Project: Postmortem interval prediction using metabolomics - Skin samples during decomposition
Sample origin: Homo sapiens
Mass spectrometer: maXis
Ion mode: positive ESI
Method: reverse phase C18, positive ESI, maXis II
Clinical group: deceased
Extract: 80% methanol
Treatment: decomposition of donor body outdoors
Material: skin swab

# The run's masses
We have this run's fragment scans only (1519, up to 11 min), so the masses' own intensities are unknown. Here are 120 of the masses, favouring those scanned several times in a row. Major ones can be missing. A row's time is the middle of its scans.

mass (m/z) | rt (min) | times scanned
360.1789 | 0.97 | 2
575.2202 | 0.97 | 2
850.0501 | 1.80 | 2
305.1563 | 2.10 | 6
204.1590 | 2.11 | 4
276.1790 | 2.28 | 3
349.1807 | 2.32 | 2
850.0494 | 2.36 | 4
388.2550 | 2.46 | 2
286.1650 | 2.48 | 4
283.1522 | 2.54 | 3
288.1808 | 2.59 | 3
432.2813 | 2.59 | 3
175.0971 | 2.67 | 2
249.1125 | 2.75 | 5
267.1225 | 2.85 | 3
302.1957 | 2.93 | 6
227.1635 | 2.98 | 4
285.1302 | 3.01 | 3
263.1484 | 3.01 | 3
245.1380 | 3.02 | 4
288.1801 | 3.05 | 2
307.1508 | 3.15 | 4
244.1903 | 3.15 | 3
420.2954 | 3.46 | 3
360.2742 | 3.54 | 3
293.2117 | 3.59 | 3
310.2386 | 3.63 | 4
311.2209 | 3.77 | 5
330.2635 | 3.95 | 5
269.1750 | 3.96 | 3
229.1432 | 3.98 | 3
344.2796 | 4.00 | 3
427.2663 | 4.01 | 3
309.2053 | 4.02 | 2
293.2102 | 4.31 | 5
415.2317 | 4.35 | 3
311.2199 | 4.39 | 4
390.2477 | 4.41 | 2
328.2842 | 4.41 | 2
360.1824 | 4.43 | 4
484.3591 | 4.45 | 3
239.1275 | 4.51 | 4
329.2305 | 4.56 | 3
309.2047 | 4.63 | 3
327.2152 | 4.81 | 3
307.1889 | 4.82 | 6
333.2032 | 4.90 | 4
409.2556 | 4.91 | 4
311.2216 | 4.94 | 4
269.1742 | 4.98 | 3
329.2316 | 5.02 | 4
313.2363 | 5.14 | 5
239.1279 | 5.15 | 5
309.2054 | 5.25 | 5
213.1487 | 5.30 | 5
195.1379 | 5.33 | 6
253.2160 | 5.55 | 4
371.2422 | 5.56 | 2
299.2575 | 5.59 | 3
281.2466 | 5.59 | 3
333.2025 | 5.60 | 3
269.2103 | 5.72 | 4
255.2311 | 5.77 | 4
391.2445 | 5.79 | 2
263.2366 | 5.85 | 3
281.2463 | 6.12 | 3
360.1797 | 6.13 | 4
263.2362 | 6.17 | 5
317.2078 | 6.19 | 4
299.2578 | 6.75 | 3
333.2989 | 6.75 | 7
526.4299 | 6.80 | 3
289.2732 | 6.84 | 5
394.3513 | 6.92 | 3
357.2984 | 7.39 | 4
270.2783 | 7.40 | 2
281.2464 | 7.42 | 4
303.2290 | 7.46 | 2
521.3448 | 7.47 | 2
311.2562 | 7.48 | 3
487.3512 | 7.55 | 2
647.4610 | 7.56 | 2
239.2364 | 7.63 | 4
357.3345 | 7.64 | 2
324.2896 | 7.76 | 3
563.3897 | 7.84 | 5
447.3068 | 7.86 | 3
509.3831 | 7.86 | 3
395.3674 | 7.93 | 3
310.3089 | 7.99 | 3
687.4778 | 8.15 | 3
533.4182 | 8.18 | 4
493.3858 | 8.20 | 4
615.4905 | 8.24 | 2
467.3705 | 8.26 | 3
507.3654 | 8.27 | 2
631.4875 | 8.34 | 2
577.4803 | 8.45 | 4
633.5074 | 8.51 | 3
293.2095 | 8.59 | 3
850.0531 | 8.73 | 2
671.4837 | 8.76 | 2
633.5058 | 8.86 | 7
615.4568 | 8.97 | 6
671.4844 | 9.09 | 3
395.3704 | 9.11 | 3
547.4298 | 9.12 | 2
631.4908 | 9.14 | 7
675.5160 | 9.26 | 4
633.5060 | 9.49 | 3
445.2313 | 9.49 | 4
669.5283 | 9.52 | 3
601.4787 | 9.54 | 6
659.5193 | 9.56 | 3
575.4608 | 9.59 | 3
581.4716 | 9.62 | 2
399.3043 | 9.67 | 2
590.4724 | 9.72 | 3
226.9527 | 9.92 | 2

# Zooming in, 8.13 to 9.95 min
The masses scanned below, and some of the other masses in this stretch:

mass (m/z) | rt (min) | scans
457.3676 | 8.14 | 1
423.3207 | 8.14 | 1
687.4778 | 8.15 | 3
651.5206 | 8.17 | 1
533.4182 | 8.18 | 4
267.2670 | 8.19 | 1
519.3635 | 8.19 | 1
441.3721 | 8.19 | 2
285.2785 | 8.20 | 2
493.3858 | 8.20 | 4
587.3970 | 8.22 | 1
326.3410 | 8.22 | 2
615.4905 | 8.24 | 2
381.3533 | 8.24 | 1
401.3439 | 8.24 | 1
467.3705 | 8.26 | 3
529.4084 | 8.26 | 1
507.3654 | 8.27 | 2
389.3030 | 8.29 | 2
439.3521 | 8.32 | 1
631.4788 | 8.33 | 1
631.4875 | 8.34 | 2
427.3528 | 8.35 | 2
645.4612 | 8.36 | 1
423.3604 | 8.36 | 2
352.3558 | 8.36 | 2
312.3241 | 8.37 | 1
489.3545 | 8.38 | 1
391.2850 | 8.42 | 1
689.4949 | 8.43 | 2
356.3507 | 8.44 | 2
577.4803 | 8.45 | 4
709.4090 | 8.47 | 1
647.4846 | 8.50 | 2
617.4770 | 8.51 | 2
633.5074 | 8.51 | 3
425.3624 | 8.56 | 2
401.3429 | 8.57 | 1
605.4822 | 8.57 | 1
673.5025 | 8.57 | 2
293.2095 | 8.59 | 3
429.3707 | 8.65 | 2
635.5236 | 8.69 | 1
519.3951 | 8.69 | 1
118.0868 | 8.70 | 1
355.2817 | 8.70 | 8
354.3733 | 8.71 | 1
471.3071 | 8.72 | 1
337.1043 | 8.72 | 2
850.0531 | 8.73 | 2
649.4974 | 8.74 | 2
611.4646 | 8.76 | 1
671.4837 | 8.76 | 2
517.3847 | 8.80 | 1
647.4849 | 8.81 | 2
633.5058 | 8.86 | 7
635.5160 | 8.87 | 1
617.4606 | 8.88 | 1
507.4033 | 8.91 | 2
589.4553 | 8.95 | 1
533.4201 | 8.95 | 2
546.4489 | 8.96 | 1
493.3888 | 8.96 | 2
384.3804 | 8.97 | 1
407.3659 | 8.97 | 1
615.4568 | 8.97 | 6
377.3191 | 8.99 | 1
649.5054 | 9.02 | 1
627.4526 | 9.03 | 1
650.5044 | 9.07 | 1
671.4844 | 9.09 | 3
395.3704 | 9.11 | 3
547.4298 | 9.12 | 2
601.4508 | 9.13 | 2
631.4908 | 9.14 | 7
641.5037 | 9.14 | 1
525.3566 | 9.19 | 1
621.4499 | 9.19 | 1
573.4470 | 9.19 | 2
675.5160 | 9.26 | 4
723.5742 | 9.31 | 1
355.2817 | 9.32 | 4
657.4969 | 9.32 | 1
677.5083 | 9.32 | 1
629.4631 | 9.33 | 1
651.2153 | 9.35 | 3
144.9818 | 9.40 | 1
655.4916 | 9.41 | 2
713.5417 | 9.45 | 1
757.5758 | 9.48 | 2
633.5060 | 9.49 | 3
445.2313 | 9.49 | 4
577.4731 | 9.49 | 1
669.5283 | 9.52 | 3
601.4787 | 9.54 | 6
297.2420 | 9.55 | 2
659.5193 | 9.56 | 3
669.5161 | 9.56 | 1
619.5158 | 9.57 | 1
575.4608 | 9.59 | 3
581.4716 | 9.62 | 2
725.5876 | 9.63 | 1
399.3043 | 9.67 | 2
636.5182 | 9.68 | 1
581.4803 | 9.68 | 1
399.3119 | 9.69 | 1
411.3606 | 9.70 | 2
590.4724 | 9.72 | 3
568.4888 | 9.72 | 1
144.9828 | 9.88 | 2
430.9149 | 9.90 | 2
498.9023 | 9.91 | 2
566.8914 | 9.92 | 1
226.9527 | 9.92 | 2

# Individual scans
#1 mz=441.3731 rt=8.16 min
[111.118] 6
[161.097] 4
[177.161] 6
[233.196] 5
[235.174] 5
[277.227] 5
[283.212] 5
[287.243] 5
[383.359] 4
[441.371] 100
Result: Best ion formula, uncertain: C30H49O2+. This scan alone may not settle the call.

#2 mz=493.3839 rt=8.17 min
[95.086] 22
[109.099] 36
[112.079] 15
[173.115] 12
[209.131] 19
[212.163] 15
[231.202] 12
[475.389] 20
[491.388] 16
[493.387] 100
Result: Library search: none. No confident formula. By mass alone: 95.086 C7H11+.

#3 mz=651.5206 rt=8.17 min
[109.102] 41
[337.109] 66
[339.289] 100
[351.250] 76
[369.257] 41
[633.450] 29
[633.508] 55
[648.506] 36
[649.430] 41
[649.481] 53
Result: Best ion formula, uncertain: C39H71O7+. This scan alone may not settle the call.

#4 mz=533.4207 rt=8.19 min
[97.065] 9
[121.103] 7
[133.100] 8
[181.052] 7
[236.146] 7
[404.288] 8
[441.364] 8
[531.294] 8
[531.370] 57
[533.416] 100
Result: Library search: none. No confident formula. By mass alone: 121.103 C9H13+.

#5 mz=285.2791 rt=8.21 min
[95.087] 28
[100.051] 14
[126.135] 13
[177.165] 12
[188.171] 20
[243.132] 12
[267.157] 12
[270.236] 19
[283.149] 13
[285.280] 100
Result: Best ion formula, uncertain: C18H37O2+. This scan alone may not settle the call.

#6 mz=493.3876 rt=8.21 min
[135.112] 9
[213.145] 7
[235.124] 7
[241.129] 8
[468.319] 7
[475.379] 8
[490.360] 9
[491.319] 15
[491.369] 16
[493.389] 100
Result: Best ion formula, uncertain: C30H53O5+.

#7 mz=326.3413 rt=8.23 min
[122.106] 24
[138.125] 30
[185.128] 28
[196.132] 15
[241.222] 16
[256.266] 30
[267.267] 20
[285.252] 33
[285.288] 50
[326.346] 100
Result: The ion is C21H44NO+. This scan alone may not settle the call.

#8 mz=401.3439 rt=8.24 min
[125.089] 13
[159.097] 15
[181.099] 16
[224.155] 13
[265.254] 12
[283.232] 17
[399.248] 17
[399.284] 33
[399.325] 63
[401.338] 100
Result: Best ion formula, uncertain: C27H45O2+. This scan alone may not settle the call.

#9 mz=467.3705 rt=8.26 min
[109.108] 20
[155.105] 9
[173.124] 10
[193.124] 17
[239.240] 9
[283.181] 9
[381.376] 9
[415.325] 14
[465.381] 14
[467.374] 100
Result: Best ion formula, uncertain: C28H51O5+. This ion alone may not settle the call.

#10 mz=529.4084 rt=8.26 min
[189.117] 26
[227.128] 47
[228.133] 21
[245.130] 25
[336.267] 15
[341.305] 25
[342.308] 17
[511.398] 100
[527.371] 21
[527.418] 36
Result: Best ion formula, uncertain: C30H57O7+.

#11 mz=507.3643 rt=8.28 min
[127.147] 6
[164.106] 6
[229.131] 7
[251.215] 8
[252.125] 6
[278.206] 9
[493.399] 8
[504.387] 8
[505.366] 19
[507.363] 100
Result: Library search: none. No confident formula. By mass alone: 127.147 C9H19+.

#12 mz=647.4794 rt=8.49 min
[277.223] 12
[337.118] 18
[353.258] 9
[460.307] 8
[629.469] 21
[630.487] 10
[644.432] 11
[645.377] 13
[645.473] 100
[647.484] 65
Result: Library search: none. Tentative formulas, best first: C34H67N2O9+ 0.11. Losses from the precursor: H2O to 629.469.

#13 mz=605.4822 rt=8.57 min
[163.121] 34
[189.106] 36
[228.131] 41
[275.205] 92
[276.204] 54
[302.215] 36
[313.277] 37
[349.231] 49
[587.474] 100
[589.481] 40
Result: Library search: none. No confident formula. Losses from the precursor: H2O to 587.474.

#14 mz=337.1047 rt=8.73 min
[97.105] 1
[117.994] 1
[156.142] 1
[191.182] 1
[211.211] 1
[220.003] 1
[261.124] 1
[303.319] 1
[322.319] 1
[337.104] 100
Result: Best ion formula, uncertain: C18H18NaO5+. This ion alone may not settle the call.

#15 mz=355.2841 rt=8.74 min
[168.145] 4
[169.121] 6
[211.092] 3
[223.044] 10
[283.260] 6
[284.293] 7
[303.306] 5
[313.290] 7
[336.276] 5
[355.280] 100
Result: Best ion formula, uncertain: C21H39O4+. This scan alone may not settle the call.

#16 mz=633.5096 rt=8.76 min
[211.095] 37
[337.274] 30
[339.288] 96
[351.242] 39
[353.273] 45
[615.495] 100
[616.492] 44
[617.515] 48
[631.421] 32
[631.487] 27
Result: Best ion formula, uncertain: C39H69O6+. This scan alone may not settle the call.

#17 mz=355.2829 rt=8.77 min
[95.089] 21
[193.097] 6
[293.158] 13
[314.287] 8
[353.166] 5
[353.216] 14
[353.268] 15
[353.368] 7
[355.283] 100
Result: Best ion formula, uncertain: C21H39O4+. This scan alone may not settle the call.

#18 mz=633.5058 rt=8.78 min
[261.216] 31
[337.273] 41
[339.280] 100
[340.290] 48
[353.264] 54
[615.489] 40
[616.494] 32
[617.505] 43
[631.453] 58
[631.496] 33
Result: Best ion formula, uncertain: C39H69O6+. This scan alone may not settle the call. Much of the strong signal is not assigned to this ion.

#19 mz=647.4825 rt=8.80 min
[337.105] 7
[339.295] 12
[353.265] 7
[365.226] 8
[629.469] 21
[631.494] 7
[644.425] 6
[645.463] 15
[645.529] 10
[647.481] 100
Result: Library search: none. Tentative formulas, best first: C34H67N2O9+ 0.23. Losses from the precursor: H2O to 629.469.

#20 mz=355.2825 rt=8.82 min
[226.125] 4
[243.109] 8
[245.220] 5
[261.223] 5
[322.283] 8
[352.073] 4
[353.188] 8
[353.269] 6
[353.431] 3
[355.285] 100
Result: Best ion formula, uncertain: C21H39O4+. This scan alone may not settle the call.

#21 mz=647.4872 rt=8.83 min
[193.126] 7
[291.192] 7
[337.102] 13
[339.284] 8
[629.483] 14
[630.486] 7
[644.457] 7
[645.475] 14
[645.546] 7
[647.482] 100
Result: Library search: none. No confident formula. Losses from the precursor: H2O to 629.483.

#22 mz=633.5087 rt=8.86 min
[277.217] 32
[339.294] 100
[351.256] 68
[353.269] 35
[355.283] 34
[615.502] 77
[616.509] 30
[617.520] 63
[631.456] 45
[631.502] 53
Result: Best ion formula, uncertain: C39H69O6+. This scan alone may not settle the call.

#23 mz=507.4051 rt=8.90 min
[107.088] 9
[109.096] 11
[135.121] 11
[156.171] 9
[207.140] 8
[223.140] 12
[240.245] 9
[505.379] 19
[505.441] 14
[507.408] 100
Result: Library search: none. No confident formula.

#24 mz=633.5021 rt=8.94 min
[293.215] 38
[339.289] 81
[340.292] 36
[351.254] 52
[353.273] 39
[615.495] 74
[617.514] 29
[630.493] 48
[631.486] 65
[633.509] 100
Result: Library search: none. No confident formula. Losses from the precursor: H2O to 615.495.

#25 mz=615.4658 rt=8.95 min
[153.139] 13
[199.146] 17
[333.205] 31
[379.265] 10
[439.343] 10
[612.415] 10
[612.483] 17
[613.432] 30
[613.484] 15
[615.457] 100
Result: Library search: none. No confident formula.

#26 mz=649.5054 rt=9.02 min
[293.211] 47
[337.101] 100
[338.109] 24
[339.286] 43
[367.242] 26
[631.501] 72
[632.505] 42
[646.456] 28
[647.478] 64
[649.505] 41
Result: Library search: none. No confident formula. Losses from the precursor: H2O to 631.501.

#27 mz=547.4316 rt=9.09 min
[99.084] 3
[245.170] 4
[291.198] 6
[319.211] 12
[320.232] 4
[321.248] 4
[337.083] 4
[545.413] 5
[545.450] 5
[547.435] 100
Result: Best ion formula, uncertain: C32H60NaO5+. This ion alone may not settle the call.

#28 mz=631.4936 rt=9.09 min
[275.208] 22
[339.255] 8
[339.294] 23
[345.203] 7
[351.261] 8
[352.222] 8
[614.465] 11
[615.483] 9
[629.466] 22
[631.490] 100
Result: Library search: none. No confident formula. Losses from the precursor: NH3 to 614.465.

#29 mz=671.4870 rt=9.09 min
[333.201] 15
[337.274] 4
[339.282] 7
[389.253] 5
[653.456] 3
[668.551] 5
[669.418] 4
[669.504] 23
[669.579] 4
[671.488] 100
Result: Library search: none. No confident formula.

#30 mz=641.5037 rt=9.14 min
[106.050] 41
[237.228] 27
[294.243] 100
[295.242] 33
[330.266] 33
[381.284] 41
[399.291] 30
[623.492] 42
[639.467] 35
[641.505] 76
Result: Best ion formula, uncertain: C36H69N2O7+.
Peak formulas, by exact mass:
m/z 106.050 C3H8NO3+
m/z 294.243 C18H32NO2+
m/z 295.242 C22H31+
m/z 381.284 C19H41O7+
m/z 641.505 precursor
Ranked candidates for C36H68N2O7 [M+H]+:
CC(C)CCCCCCCCCCCC(=O)OC(CCCCCCCCCCC(C)C)CC(=O)NCC(=O)NC(CO)C(=O)O (38%)
Topostin D (D640), CCCCCCCCCCCCCC(CC(=O)NCC(=O)NC(CO)C(=O)O)OC(=O)CCCCCCCCCCCC(C)C (3%)
other (59%)

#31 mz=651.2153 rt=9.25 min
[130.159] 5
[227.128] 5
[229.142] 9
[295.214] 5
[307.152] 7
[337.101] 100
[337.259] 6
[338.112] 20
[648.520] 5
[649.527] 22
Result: The ion is C36H36NaO10+. This scan alone may not settle the call.
Peak formulas, by exact mass:
m/z 227.128 C12H19O4+

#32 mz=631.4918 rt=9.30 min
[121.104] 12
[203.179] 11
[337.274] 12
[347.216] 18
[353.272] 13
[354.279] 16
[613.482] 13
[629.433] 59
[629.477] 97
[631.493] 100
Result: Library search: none. No confident formula. Losses from the precursor: H2O to 613.482.

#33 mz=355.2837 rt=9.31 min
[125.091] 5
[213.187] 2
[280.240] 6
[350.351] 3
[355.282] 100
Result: Best ion formula, uncertain: C21H39O4+. This scan alone may not settle the call.

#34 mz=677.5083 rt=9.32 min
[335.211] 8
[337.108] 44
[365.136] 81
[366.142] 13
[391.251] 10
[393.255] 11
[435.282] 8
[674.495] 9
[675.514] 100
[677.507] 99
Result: Best ion formula, uncertain: C37H70N2NaO7+. This ion alone may not settle the call.

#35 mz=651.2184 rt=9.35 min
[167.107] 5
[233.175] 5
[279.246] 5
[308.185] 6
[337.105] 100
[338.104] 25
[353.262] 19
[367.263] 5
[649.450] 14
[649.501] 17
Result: Best ion formula, uncertain: C36H36NaO10+.
Peak formulas, by exact mass:
m/z 167.107 C10H15O2+
m/z 233.175 C12H25O4+

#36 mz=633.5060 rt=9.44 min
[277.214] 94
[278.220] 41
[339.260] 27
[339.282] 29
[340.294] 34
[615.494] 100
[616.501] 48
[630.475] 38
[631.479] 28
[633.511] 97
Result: Tentatively rhizochalin, CC(N)C(O)CCCCCCCC(=O)CCCCCCCCCCCCCCC(OC1OC(CO)C(O)C(O)C1O)C(C)N or a related isomer (C34H68N2O8, [M+H]+).
Peak formulas, by exact mass:
m/z 339.282 C23H35N2+
m/z 615.494 C34H67N2O7+ (H2O lost)
m/z 633.511 precursor

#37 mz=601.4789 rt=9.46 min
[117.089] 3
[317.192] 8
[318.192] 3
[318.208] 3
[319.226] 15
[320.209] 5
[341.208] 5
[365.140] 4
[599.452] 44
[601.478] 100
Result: Best ion formula, uncertain: C36H66NaO5+. This ion alone may not settle the call.

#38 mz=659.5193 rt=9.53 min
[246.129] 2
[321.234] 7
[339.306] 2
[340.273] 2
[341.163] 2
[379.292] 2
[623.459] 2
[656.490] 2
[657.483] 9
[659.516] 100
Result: Best ion formula, uncertain: C39H72NaO6+. This scan alone may not settle the call.

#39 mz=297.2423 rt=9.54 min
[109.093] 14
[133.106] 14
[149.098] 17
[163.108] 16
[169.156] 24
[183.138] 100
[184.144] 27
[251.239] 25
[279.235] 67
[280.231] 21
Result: Best ion formula, uncertain: C18H33O3+.

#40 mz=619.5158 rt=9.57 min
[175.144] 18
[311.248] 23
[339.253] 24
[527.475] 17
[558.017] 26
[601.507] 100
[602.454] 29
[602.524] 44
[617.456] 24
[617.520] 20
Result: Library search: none. No confident formula. Losses from the precursor: H2O to 601.507.

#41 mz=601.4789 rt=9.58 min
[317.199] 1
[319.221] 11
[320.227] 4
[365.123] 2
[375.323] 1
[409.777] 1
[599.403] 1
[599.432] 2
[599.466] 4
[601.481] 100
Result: Best ion formula, uncertain: C36H66NaO5+. This ion alone may not settle the call.

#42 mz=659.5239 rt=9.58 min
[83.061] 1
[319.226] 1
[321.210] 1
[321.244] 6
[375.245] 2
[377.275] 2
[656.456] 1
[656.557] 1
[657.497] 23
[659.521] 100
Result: Best ion formula, uncertain: C39H72NaO6+. This scan alone may not settle the call.

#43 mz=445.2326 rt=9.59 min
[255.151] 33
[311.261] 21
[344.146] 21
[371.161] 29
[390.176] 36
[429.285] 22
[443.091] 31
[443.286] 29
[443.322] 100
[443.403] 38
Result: Best ion formula, uncertain: C20H39NaO7P+. This scan alone may not settle the call.

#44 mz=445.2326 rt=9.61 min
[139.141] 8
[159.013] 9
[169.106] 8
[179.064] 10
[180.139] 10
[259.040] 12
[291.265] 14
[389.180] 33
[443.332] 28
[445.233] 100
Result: Best ion formula, uncertain: C20H39NaO7P+. This scan alone may not settle the call.

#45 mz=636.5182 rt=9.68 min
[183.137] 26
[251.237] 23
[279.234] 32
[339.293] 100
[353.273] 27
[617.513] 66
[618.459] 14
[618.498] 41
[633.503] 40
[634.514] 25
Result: Best ion formula, uncertain: C38H70NO6+.

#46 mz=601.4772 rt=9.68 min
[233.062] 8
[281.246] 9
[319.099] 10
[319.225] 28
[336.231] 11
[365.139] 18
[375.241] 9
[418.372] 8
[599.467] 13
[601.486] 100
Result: Best ion formula, uncertain: C36H66NaO5+. This ion alone may not settle the call.

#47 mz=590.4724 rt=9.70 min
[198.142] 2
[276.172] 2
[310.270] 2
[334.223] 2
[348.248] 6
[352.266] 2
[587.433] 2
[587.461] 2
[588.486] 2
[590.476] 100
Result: Best ion formula, uncertain: C34H65NNaO5+. This ion alone may not settle the call.

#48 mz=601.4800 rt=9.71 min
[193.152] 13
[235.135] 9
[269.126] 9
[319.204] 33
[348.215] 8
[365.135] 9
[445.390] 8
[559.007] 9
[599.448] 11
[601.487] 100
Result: Best ion formula, uncertain: C36H66NaO5+. This ion alone may not settle the call.

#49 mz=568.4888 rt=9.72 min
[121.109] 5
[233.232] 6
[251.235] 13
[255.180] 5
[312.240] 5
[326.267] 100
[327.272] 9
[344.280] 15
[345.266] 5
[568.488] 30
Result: Best ion formula, uncertain: C34H66NO5+.
Peak formulas, by exact mass:
m/z 251.235 C17H31O+
m/z 326.267 C19H36NO3+
m/z 344.280 C19H38NO4+
m/z 345.266 C19H37O5+
m/z 568.488 precursor

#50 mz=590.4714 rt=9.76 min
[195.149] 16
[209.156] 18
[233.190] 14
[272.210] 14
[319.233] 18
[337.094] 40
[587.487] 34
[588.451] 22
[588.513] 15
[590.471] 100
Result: Best ion formula, uncertain: C34H65NNaO5+. This ion alone may not settle the call.

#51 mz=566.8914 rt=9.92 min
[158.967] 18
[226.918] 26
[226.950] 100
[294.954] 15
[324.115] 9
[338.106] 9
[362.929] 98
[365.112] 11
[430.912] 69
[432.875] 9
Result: Reads as salt cluster ion.

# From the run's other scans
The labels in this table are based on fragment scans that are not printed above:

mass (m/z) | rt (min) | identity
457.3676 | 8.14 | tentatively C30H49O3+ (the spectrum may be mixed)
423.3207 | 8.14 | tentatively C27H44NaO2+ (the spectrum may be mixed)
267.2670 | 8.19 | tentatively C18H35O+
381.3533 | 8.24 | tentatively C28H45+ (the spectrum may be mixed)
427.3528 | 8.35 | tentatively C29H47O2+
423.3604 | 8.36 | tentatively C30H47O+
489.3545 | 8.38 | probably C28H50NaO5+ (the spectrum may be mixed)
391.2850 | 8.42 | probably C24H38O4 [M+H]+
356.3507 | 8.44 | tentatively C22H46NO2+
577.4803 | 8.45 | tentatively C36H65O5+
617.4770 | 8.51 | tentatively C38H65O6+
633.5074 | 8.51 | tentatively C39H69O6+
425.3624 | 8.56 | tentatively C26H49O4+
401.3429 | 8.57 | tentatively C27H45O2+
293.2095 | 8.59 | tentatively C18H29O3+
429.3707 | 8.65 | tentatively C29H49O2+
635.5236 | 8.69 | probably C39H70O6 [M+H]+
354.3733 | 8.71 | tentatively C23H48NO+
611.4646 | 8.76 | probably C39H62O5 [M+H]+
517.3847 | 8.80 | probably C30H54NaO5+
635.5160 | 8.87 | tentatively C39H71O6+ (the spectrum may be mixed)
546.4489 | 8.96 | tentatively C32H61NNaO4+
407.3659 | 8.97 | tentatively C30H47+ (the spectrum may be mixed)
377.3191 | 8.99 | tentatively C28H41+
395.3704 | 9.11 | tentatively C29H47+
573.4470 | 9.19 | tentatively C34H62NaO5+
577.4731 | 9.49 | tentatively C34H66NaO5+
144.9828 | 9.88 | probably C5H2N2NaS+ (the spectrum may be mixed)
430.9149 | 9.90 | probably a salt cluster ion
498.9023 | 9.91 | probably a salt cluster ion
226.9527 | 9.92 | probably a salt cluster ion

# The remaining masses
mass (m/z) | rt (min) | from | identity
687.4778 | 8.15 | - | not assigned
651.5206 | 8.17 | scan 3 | tentatively C39H71O7+
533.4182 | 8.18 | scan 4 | not assigned
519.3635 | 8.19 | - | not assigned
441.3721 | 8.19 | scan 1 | tentatively C30H49O2+
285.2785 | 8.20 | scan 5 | tentatively C18H37O2+
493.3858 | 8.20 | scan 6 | tentatively C30H53O5+
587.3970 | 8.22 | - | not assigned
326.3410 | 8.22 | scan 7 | probably C21H44NO+
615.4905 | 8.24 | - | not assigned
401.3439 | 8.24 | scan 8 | tentatively C27H45O2+
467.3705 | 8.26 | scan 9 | tentatively C28H51O5+
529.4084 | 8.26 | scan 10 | tentatively C30H57O7+
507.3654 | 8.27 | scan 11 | not assigned
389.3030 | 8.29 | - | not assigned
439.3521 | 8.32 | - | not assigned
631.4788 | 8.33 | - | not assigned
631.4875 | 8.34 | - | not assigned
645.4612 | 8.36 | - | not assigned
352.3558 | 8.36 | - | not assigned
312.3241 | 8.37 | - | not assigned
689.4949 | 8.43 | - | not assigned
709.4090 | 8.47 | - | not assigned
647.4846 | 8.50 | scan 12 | not assigned
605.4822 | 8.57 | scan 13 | not assigned
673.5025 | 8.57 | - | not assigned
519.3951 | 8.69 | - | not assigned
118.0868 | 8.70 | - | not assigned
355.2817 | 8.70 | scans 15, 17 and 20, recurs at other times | tentatively C21H39O4+ (perhaps background, or a peak's tail)
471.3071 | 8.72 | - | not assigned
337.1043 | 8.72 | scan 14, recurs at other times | tentatively C18H18NaO5+ (perhaps background, or a peak's tail)
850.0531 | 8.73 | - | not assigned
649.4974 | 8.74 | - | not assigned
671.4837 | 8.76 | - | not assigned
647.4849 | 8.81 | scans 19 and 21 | not assigned
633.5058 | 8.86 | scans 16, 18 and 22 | tentatively C39H69O6+
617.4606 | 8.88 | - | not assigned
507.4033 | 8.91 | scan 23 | not assigned
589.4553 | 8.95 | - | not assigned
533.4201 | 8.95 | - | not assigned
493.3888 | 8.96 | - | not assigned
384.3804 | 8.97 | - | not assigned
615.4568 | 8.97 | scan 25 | not assigned
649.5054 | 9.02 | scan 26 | not assigned
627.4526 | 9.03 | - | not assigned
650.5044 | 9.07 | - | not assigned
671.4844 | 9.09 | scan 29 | not assigned
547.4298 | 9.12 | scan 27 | tentatively C32H60NaO5+
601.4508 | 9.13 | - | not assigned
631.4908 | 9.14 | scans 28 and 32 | not assigned
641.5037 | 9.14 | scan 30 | tentatively C36H69N2O7+
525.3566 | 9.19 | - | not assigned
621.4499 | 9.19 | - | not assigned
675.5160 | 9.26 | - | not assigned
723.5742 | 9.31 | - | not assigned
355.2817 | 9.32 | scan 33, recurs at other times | tentatively C21H39O4+ (perhaps background, or a peak's tail)
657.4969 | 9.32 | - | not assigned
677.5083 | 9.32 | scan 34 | tentatively C37H70N2NaO7+
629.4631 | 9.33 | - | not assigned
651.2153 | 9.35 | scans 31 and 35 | probably C36H36NaO10+
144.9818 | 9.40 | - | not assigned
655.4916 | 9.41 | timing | probably [M+Na]+ of the molecule that gives 633.5060 (tentatively rhizochalin or an isomer)
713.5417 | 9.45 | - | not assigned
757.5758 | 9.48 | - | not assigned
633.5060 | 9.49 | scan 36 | tentatively rhizochalin or an isomer, C34H68N2O8 [M+H]+
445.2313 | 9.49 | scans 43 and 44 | tentatively C20H39NaO7P+
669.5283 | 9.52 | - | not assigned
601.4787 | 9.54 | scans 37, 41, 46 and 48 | tentatively C36H66NaO5+
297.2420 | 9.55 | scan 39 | tentatively C18H33O3+
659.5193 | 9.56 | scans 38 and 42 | tentatively C39H72NaO6+
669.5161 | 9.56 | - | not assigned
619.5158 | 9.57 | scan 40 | not assigned
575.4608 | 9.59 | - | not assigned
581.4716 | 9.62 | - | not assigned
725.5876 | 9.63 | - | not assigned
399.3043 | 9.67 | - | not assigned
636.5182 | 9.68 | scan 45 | tentatively C38H70NO6+
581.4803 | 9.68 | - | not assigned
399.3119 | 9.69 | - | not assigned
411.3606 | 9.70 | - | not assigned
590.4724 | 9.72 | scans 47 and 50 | tentatively C34H65NNaO5+
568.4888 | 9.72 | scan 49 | tentatively C34H66NO5+
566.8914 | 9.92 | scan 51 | probably a salt cluster ion

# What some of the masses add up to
- At 9.49 min, 2 masses probably come from one molecule, tentatively rhizochalin or an isomer (C34H68N2O8): 633.5060 [M+H]+ and 655.4916 [M+Na]+.